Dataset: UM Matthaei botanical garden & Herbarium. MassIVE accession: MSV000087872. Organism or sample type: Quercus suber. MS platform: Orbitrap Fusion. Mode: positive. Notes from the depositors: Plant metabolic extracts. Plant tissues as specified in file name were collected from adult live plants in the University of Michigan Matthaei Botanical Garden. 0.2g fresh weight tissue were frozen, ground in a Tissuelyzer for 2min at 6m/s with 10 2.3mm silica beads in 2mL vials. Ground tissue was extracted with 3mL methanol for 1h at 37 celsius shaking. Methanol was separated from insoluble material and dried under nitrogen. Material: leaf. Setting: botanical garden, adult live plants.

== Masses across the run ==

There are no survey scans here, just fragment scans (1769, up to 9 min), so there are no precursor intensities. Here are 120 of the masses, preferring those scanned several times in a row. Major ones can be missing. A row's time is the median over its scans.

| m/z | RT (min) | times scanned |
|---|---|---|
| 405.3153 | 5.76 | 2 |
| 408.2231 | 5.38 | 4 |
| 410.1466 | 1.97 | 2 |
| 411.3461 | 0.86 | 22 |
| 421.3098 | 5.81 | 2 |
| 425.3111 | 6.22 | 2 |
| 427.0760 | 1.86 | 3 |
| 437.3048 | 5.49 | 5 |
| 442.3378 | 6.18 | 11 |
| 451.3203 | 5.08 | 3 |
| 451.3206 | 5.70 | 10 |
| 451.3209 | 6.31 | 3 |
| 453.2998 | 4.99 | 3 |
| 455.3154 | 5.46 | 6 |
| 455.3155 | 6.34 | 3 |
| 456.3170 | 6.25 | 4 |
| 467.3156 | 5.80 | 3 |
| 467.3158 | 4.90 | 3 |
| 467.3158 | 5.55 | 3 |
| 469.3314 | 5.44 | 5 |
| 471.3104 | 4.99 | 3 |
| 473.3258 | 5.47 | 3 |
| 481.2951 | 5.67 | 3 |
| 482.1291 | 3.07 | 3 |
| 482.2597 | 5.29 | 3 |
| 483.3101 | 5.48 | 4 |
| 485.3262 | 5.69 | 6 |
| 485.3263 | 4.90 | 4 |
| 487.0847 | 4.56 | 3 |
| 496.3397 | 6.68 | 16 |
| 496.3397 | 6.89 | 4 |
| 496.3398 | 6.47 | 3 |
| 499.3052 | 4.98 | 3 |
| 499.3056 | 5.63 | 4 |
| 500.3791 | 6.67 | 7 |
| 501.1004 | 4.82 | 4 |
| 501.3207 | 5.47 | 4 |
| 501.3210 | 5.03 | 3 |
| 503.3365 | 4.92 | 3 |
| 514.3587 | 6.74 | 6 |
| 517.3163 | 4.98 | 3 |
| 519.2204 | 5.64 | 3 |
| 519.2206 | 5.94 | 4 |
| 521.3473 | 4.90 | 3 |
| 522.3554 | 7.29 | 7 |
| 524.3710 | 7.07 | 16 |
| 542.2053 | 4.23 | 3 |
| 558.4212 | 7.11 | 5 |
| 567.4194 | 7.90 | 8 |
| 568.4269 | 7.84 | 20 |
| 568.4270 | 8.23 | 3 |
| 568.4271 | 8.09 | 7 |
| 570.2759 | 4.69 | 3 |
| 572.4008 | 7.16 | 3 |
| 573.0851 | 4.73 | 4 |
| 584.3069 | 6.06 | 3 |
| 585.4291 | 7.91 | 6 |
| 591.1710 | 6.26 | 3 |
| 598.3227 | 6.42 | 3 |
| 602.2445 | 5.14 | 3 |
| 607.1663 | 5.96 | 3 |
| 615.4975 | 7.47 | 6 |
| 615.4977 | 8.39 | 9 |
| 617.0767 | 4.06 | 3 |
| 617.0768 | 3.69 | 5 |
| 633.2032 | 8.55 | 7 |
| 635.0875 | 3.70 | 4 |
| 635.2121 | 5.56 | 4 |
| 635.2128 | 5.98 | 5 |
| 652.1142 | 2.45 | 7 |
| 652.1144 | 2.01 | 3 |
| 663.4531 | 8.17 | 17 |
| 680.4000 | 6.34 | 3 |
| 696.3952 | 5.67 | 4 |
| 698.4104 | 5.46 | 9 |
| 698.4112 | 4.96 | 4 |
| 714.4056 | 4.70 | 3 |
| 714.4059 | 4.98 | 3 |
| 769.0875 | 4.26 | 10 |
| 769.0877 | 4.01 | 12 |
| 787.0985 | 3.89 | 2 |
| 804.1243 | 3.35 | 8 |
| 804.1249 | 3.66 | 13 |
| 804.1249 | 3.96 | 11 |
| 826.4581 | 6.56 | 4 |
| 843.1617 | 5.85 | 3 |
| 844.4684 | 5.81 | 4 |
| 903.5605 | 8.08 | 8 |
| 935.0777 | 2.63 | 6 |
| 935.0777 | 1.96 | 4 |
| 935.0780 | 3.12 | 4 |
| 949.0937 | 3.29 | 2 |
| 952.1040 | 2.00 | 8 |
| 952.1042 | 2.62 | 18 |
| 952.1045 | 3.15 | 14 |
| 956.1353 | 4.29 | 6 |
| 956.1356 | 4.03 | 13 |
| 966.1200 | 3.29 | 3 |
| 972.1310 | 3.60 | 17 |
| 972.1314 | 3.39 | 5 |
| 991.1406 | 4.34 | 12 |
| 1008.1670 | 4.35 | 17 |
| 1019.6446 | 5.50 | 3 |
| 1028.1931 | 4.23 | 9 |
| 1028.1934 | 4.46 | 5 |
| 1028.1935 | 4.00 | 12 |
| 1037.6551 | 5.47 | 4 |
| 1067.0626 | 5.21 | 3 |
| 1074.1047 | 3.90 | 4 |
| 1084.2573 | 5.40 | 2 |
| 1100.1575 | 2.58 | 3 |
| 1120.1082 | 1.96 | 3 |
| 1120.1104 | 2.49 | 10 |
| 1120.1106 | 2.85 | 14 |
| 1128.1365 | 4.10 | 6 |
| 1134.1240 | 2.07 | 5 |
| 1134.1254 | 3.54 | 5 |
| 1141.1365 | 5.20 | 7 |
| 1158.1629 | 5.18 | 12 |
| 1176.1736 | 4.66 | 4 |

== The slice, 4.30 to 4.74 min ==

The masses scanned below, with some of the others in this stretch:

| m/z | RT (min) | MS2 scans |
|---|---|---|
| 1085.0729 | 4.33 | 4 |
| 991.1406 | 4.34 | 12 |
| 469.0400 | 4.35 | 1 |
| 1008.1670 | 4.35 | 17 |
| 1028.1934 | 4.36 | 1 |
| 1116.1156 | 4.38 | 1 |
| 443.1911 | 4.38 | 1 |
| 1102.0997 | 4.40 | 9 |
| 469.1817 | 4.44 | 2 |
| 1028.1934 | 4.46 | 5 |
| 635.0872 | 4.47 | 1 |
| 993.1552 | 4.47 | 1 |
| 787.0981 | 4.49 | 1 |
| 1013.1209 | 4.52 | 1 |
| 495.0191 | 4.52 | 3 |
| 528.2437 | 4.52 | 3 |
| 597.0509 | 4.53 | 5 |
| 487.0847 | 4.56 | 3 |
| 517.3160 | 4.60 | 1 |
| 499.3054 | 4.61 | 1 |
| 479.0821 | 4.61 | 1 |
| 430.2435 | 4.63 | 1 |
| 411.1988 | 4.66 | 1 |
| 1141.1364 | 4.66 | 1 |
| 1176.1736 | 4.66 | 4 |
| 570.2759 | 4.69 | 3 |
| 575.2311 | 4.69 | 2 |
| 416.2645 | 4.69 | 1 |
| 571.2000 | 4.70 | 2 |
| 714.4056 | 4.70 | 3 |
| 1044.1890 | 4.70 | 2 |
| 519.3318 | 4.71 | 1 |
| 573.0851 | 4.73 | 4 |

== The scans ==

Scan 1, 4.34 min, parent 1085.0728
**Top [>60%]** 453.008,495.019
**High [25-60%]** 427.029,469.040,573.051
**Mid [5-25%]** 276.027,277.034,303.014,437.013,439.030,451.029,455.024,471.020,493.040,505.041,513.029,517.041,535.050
Tentatively isoterchebulin, O=C1OCC2OC(O)C3OC(=O)c4cc(O)c(O)c(O)c4-c4c(cc(O)c(O)c4O)C(=O)OC3C2OC(=O)c2cc(O)c(O)c(O)c2-c2c(O)c(O)c3oc(=O)c4cc(O)c(c5oc(=O)c2c3c54)Oc2c1cc(O)c(O)c2O or a related isomer (C48H28O30, [M+H]+). Class: Tannins.
Fragment ions:
  m/z 513.029 C23H13O14+
  m/z 505.041 C25H13O12+
  m/z 493.040 C24H13O12+
  m/z 471.020 C21H11O13+
  m/z 469.040 C22H13O12+
  m/z 455.024 C21H11O12+
  m/z 439.030 C21H11O11+
  m/z 427.029 C20H11O11+
  m/z 277.034 C13H9O7+

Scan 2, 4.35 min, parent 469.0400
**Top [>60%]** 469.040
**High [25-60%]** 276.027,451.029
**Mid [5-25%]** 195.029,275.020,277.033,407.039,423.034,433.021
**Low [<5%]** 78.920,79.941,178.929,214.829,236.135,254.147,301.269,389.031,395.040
C22H13O12+; most likely C22H12O12 as [M+H]+. No structure assigned.
Fragment ions:
  m/z 469.040 C22H13O12+ precursor
  m/z 423.034 C21H11O10+ (CH2O2 lost)
  m/z 407.039 C21H11O9+ (CH2O3 lost)
  m/z 395.040 C20H11O9+ (C2H2O3 lost)
  m/z 276.027 C13H8O7+•

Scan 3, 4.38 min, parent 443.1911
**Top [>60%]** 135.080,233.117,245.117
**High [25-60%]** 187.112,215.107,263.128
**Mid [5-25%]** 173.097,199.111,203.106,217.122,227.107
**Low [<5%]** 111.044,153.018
C21H31O10+; most likely C21H30O10 as [M+H]+. No structure assigned. Class: Prenol lipids.
Ranked candidates for C21H30O10 [M+H]+:
  8% CC(C=CC1(O)C(C)=CC(=O)CC1(C)COC1OC(CO)C(O)C(O)C1O)=CC(=O)O
  5% CC(C=CC1(O)C(COC2OC(CO)C(O)C(O)C2O)=CC(=O)CC1(C)C)=CC(=O)O
  87% not listed
Fragment ions:
  m/z 263.128 C15H19O4+
  m/z 245.117 C15H17O3+
  m/z 233.117 C14H17O3+
  m/z 227.107 C15H15O2+
  m/z 217.122 C14H17O2+
  m/z 215.107 C14H15O2+
  m/z 203.106 C13H15O2+
  m/z 199.111 C14H15O+
  m/z 187.112 C13H15O+
  m/z 173.097 C12H13O+
  m/z 153.018 C7H5O4+
  m/z 135.080 C9H11O+
  m/z 111.044 C6H7O2+

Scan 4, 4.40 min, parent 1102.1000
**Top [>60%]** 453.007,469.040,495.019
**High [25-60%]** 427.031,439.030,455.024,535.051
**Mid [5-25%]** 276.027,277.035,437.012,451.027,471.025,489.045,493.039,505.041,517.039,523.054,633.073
Composition C48H32NO30+; not identified further. Class: Tannins.
Fragment ions:
  m/z 633.073 C27H21O18+
  m/z 505.041 C25H13O12+
  m/z 471.025 C14H15O18+
  m/z 469.040 C22H13O12+
  m/z 455.024 C21H11O12+
  m/z 439.030 C21H11O11+
  m/z 427.031 C20H11O11+
  m/z 277.035 C13H9O7+
  m/z 276.027 C13H8O7+•

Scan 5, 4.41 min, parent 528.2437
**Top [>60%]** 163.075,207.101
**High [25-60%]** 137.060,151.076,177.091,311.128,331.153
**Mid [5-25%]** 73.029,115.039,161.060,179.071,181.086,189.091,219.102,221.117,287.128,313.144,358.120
C25H38NO11+; most likely C25H34O11 as [M+NH4]+. No structure assigned.
Fragment ions:
  m/z 287.128 C17H19O4+
  m/z 221.117 C13H17O3+
  m/z 219.102 C13H15O3+
  m/z 207.101 C12H15O3+
  m/z 189.091 C12H13O2+
  m/z 181.086 C10H13O3+
  m/z 179.071 C10H11O3+
  m/z 177.091 C11H13O2+
  m/z 163.075 C10H11O2+
  m/z 161.060 C10H9O2+
  m/z 151.076 C9H11O2+
  m/z 137.060 C8H9O2+
  m/z 115.039 C5H7O3+
  m/z 73.029 C3H5O2+

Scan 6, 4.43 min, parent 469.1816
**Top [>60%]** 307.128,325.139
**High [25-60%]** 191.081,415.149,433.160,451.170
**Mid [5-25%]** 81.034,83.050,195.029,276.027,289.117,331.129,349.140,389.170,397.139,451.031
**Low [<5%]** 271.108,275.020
Tentative composition C21H29N2O10+.
Fragment ions:
  m/z 451.170 C21H27N2O9+ (H2O lost)
  m/z 433.160 C21H25N2O8+ (2 H2O lost)
  m/z 415.149 C21H23N2O7+ (3 H2O lost)
  m/z 397.139 C21H21N2O6+
  m/z 349.140 C17H21N2O6+
  m/z 331.129 C17H19N2O5+
  m/z 325.139 C15H21N2O6+
  m/z 307.128 C15H19N2O5+
  m/z 271.108 C15H15N2O3+
  m/z 195.029 C9H7O5+
  m/z 191.081 C10H11N2O2+
  m/z 83.050 C5H7O+
  m/z 81.034 C5H5O+

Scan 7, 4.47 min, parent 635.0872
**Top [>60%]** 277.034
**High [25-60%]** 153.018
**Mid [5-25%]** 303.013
C27H23O18+; most likely C27H22O18 as [M+H]+. No structure assigned. Class: Tannins.
Fragment ions:
  m/z 277.034 C13H9O7+
  m/z 153.018 C7H5O4+

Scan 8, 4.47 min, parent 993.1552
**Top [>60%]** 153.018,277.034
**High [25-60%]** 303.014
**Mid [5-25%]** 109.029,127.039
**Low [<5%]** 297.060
Tentative composition C43H38NaO26+. Another ion of the same compound would help confirm this.
Fragment ions:
  m/z 277.034 C13H9O7+
  m/z 153.018 C7H5O4+
  m/z 127.039 C6H7O3+
  m/z 109.029 C6H5O2+

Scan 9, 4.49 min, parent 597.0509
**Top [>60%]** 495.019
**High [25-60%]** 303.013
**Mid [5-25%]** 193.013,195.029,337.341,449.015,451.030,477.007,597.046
C27H17O16+; most likely C27H16O16 as [M+H]+. No structure assigned. Class: Tannins.
Fragment ions:
  m/z 597.046 C27H17O16+ precursor
  m/z 195.029 C9H7O5+
  m/z 193.013 C9H5O5+

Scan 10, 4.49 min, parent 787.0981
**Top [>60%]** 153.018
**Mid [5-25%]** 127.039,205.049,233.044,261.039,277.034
C34H27O22+; most likely C34H26O22 as [M+H]+. No structure assigned. Class: Tannins.
Ranked candidates for C34H26O22 [M+H]+:
  17% Tellimagrandin I, O=CC(OC(=O)c1cc(O)c(O)c(O)c1)C(OC(=O)c1cc(O)c(O)c(O)c1)C1OC(=O)c2cc(O)c(O)c(O)c2-c2c(cc(O)c(O)c2O)C(=O)OCC1O
  4% O=C(OCC1OC(OC(=O)c2cc(O)c(O)c(O)c2)C(O)C2OC(=O)c3cc(O)c(O)c(O)c3-c3c(cc(O)c(O)c3O)C(=O)OC12)c1cc(O)c(O)c(O)c1
  3% O=C(OC1C(O)OC2COC(=O)c3cc(O)c(O)c(O)c3-c3cc(c(O)c(O)c3O)C(=O)OC2C1OC(=O)c1cc(O)c(O)c(O)c1)c1cc(O)c(O)c(O)c1
  3% Tercatain, O=C(OC1OC2COC(=O)c3cc(O)c(O)c(O)c3-c3c(cc(O)c(O)c3O)C(=O)OC(C1O)C2OC(=O)c1cc(O)c(O)c(O)c1)c1cc(O)c(O)c(O)c1
  73% not listed
Fragment ions:
  m/z 277.034 C13H9O7+
  m/z 261.039 C13H9O6+
  m/z 233.044 C12H9O5+
  m/z 205.049 C11H9O4+
  m/z 153.018 C7H5O4+
  m/z 127.039 C6H7O3+

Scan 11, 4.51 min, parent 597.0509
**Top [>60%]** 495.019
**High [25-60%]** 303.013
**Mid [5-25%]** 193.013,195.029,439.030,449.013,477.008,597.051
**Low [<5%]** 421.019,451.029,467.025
C27H17O16+; most likely C27H16O16 as [M+H]+. No structure assigned. Class: Tannins.
Fragment ions:
  m/z 597.051 C27H17O16+ precursor
  m/z 439.030 C21H11O11+
  m/z 195.029 C9H7O5+
  m/z 193.013 C9H5O5+

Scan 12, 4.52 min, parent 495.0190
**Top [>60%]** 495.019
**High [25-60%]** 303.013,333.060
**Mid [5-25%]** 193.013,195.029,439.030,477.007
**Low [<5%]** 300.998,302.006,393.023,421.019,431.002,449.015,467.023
C23H11O13+; most likely C23H10O13 as [M+H]+. No structure assigned.

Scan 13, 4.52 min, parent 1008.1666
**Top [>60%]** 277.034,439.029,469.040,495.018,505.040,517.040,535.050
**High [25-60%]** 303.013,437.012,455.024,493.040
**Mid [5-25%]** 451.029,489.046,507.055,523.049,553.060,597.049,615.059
Tentative composition C45H38NO26+.
Fragment ions:
  m/z 489.046 C25H13O11+
  m/z 469.040 C22H13O12+
  m/z 455.024 C21H11O12+
  m/z 439.029 C21H11O11+
  m/z 277.034 C13H9O7+

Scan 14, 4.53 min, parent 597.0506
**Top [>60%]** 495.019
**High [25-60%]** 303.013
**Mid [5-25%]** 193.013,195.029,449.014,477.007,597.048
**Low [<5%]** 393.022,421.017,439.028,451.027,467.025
C27H17O16+; most likely C27H16O16 as [M+H]+. No structure assigned. Class: Tannins.
Fragment ions:
  m/z 597.048 C27H17O16+ precursor
  m/z 195.029 C9H7O5+
  m/z 193.013 C9H5O5+

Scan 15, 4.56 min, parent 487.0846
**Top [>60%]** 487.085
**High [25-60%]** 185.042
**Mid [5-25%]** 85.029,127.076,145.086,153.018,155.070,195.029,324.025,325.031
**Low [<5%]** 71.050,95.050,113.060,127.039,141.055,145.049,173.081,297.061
Tentatively Hyperoside, O=c1c(OC2OC(CO)C(O)C(O)C2O)c(-c2ccc(O)c(O)c2)oc2cc(O)cc(O)c12 or a related isomer (C21H20O12, [M+Na]+). Class: Flavonoids.
Ranked candidates for C21H20O12 [M+Na]+:
  15% Hyperoside, O=c1c(OC2OC(CO)C(O)C(O)C2O)c(-c2ccc(O)c(O)c2)oc2cc(O)cc(O)c12
  9% Isoquercitroside, O=c1c(OC2OC(C(O)CO)C(O)C2O)c(-c2ccc(O)c(O)c2)oc2cc(O)cc(O)c12
  76% not listed
Fragment ions:
  m/z 487.085 C21H20NaO12+ precursor
  m/z 325.031 C15H10NaO7+
  m/z 324.025 C15H9NaO7+•
  m/z 297.061 C13H13O8+
  m/z 195.029 C9H7O5+
  m/z 185.042 C6H10NaO5+
  m/z 173.081 C8H13O4+
  m/z 155.070 C8H11O3+
  m/z 153.018 C7H5O4+
  m/z 145.086 C7H13O3+
  m/z 145.049 C6H9O4+
  m/z 141.055 C7H9O3+
  m/z 127.076 C7H11O2+
  m/z 127.039 C6H7O3+
  m/z 113.060 C6H9O2+
  m/z 95.050 C6H7O+
  m/z 85.029 C4H5O2+
  m/z 71.050 C4H7O+

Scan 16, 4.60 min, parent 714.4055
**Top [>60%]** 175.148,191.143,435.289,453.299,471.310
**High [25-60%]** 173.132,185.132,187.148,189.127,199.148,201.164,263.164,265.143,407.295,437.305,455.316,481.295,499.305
Composition C36H60NO13+; not identified further. Class: Prenol lipids.
Fragment ions:
  m/z 471.310 C29H43O5+
  m/z 455.316 C29H43O4+
  m/z 265.143 C15H21O4+
  m/z 263.164 C16H23O3+
  m/z 201.164 C15H21+
  m/z 199.148 C15H19+
  m/z 191.143 C13H19O+
  m/z 189.127 C13H17O+
  m/z 187.148 C14H19+
  m/z 185.132 C14H17+
  m/z 175.148 C13H19+
  m/z 173.132 C13H17+

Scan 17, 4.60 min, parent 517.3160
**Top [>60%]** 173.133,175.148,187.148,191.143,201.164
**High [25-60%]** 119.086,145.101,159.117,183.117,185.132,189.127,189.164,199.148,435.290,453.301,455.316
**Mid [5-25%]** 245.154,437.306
Composition C30H45O7+; not identified further.
Fragment ions:
  m/z 455.316 C29H43O4+ (CH2O3 lost)
  m/z 453.301 C29H41O4+ (CH2O2 + H2O lost)
  m/z 437.306 C29H41O3+ (CH4O4 lost)
  m/z 435.290 C29H39O3+
  m/z 245.154 C16H21O2+
  m/z 201.164 C15H21+
  m/z 199.148 C15H19+
  m/z 191.143 C13H19O+
  m/z 189.164 C14H21+
  m/z 189.127 C13H17O+
  m/z 187.148 C14H19+
  m/z 185.132 C14H17+
  m/z 183.117 C14H15+
  m/z 175.148 C13H19+
  m/z 173.133 C13H17+
  m/z 159.117 C12H15+
  m/z 145.101 C11H13+
  m/z 119.086 C9H11+

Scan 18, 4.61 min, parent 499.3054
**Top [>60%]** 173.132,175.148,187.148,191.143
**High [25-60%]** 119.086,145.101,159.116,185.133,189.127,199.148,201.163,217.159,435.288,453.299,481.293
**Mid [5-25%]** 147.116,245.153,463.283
Composition C30H43O6+; not identified further.
Fragment ions:
  m/z 463.283 C30H39O4+ (2 H2O lost)
  m/z 453.299 C29H41O4+ (CH2O2 lost)
  m/z 435.288 C29H39O3+ (CH2O2 + H2O lost)
  m/z 217.159 C15H21O+
  m/z 201.163 C15H21+
  m/z 199.148 C15H19+
  m/z 191.143 C13H19O+
  m/z 189.127 C13H17O+
  m/z 187.148 C14H19+
  m/z 185.133 C14H17+
  m/z 175.148 C13H19+
  m/z 173.132 C13H17+
  m/z 159.116 C12H15+
  m/z 147.116 C11H15+
  m/z 145.101 C11H13+
  m/z 119.086 C9H11+

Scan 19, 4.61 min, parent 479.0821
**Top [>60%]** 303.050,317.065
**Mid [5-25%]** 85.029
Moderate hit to Quercetin-3-O-glucuronide, OC(=O)C1OC(Oc2c(-c3ccc(O)c(O)c3)oc3cc(O)cc(O)c3c2=O)C(O)C(O)C1O; C21H18O13 as [M+H]+. The formula is firmer than the structure. Compound class: Phenylpropanoids and polyketides / Flavonoids.
Fragment ions:
  m/z 303.050 C15H11O7+
  m/z 85.029 C4H5O2+

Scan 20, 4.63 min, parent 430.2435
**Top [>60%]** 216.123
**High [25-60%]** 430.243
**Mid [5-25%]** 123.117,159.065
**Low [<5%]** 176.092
Likely COC(=O)CCC(=O)OCCN1C(C)(C)CC(OC(=O)CCC(=O)OC)CC1(C)C (C21H35NO8, [M+H]+). Class: Carboxylic acids and derivatives.
Ranked candidates for C21H35NO8 [M+H]+:
  77% COC(=O)CCC(=O)OCCN1C(C)(C)CC(OC(=O)CCC(=O)OC)CC1(C)C
  23% not listed
Fragment ions:
  m/z 430.243 C21H36NO8+ precursor
  m/z 216.123 C10H18NO4+
  m/z 176.092 C7H14NO4+
  m/z 159.065 C7H11O4+ (*CCOC(=O)CCC(=O)OC)
  m/z 123.117 C9H15+

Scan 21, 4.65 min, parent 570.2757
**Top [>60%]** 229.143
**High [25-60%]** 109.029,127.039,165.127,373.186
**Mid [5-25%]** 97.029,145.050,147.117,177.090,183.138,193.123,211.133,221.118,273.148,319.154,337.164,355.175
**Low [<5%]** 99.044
C24H44NO14+; most likely C24H40O14 as [M+NH4]+. No structure assigned.
Fragment ions:
  m/z 373.186 C18H29O8+
  m/z 273.148 C17H21O3+
  m/z 229.143 C12H21O4+
  m/z 221.118 C13H17O3+
  m/z 211.133 C12H19O3+
  m/z 193.123 C12H17O2+
  m/z 183.138 C11H19O2+
  m/z 177.090 C11H13O2+
  m/z 165.127 C11H17O+
  m/z 147.117 C11H15+
  m/z 145.050 C6H9O4+
  m/z 127.039 C6H7O3+
  m/z 109.029 C6H5O2+
  m/z 99.044 C5H7O2+
  m/z 97.029 C5H5O2+

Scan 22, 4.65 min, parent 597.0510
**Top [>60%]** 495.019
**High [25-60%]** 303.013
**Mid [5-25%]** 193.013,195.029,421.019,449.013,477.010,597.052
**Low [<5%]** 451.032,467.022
C27H17O16+; most likely C27H16O16 as [M+H]+. No structure assigned. Class: Tannins.
Fragment ions:
  m/z 597.052 C27H17O16+ precursor
  m/z 195.029 C9H7O5+
  m/z 193.013 C9H5O5+

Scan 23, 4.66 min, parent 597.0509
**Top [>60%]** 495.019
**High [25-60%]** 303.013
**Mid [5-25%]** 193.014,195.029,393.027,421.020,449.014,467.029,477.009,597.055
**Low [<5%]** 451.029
C27H17O16+; most likely C27H16O16 as [M+H]+. No structure assigned. Class: Tannins.
Fragment ions:
  m/z 597.055 C27H17O16+ precursor
  m/z 195.029 C9H7O5+
  m/z 193.014 C9H5O5+

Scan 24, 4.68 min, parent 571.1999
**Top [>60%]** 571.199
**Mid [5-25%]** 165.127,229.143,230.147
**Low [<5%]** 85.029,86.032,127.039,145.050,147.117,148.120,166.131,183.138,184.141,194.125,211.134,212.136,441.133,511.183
Small ions: 165.127 C11H17O+, 147.117 C11H15+, 145.050 C6H9O4+, 127.039 C6H7O3+, 85.029 C4H5O2+. No confident formula. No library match.

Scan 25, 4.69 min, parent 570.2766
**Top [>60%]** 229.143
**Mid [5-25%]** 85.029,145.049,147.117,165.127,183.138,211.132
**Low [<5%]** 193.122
Tentative composition C24H44NO14+.
Fragment ions:
  m/z 229.143 C12H21O4+
  m/z 211.132 C12H19O3+
  m/z 193.122 C12H17O2+
  m/z 183.138 C11H19O2+
  m/z 165.127 C11H17O+
  m/z 147.117 C11H15+
  m/z 145.049 C6H9O4+
  m/z 85.029 C4H5O2+

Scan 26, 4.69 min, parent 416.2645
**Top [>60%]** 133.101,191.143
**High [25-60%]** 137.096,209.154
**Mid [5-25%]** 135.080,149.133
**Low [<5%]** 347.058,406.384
C21H38NO7+; most likely C21H34O7 as [M+NH4]+. No structure assigned.
Fragment ions:
  m/z 209.154 C13H21O2+
  m/z 191.143 C13H19O+
  m/z 149.133 C11H17+
  m/z 137.096 C9H13O+
  m/z 135.080 C9H11O+
  m/z 133.101 C10H13+

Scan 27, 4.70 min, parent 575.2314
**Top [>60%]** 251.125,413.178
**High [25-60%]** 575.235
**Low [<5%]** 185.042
Elutes with scan 21, and together they fit one molecule, C24H40O14, as [M+NH4]+ there and [M+Na]+ here. That would make the ion C24H40NaO14+.
Fragment ions:
  m/z 575.235 C24H40NaO14+ precursor
  m/z 413.178 C18H30NaO9+
  m/z 251.125 C12H20NaO4+
  m/z 185.042 C6H10NaO5+

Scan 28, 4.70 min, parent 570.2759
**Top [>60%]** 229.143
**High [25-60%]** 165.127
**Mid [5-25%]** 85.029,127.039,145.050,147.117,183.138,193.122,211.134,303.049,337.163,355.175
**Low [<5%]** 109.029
C24H44NO14+; most likely C24H40O14 as [M+NH4]+. No structure assigned.
Fragment ions:
  m/z 303.049 C15H11O7+
  m/z 229.143 C12H21O4+
  m/z 211.134 C12H19O3+
  m/z 193.122 C12H17O2+
  m/z 183.138 C11H19O2+
  m/z 165.127 C11H17O+
  m/z 147.117 C11H15+
  m/z 145.050 C6H9O4+
  m/z 127.039 C6H7O3+
  m/z 109.029 C6H5O2+
  m/z 85.029 C4H5O2+

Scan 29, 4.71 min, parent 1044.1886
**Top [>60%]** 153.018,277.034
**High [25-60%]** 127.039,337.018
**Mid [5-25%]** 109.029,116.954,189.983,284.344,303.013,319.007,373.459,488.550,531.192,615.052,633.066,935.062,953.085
Small ions: 127.039 C6H7O3+, 109.029 C6H5O2+. No confident formula. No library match.

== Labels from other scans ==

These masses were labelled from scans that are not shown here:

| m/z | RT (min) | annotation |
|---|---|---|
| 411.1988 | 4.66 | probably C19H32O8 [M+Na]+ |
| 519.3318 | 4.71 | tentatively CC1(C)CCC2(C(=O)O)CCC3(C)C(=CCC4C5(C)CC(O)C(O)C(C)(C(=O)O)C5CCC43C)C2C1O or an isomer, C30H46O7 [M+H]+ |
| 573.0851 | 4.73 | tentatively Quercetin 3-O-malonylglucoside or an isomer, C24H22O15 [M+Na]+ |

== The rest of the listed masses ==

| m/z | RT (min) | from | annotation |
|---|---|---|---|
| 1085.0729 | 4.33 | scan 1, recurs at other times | tentatively isoterchebulin or an isomer, C48H28O30 [M+H]+ (perhaps background, or a peak's tail) |
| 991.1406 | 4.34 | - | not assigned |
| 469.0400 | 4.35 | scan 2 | probably C22H12O12 [M+H]+ |
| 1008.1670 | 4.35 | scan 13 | tentatively C45H38NO26+ |
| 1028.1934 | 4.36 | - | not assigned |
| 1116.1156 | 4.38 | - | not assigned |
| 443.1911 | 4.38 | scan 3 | probably C21H30O10 [M+H]+ |
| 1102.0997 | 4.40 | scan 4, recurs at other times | C48H32NO30+ (perhaps background, or a peak's tail) |
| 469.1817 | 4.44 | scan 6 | tentatively C21H29N2O10+ |
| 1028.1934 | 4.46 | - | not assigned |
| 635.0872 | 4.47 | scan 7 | probably C27H22O18 [M+H]+ |
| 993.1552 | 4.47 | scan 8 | tentatively C43H38NaO26+ |
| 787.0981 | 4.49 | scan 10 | probably C34H26O22 [M+H]+ |
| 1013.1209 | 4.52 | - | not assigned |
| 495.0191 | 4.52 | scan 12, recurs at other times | probably C23H10O13 [M+H]+ (perhaps background, or a peak's tail) |
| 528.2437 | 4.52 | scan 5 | probably C25H34O11 [M+NH4]+ |
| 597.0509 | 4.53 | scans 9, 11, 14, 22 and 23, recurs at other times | probably C27H16O16 [M+H]+ (perhaps background, or a peak's tail) |
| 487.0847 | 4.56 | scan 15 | tentatively Hyperoside or an isomer, C21H20O12 [M+Na]+ |
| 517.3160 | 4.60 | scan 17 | C30H45O7+ |
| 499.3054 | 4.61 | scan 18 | C30H43O6+ |
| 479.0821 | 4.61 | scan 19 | tentatively Quercetin-3-O-glucuronide or an isomer, C21H18O13 [M+H]+ |
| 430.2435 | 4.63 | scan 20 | likely COC(=O)CCC(=O)OCCN1C(C)(C)CC(OC(=O)CCC(=O)OC)CC1(C)C, C21H35NO8 [M+H]+, usually a lab contaminant |
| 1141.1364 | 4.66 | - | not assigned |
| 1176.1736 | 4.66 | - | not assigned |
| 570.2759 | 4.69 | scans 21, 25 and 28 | probably C24H40O14 [M+NH4]+ |
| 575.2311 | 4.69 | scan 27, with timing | probably [M+Na]+ of the molecule that gives 570.2759 (C24H40O14) |
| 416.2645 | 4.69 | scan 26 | probably C21H34O7 [M+NH4]+ |
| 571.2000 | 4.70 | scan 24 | not assigned |
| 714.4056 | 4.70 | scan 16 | C36H60NO13+ |
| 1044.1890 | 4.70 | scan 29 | not assigned |

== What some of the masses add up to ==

- At 4.69 min, 2 masses probably come from one molecule, C24H40O14: 570.2759 [M+NH4]+ and 575.2311 [M+Na]+.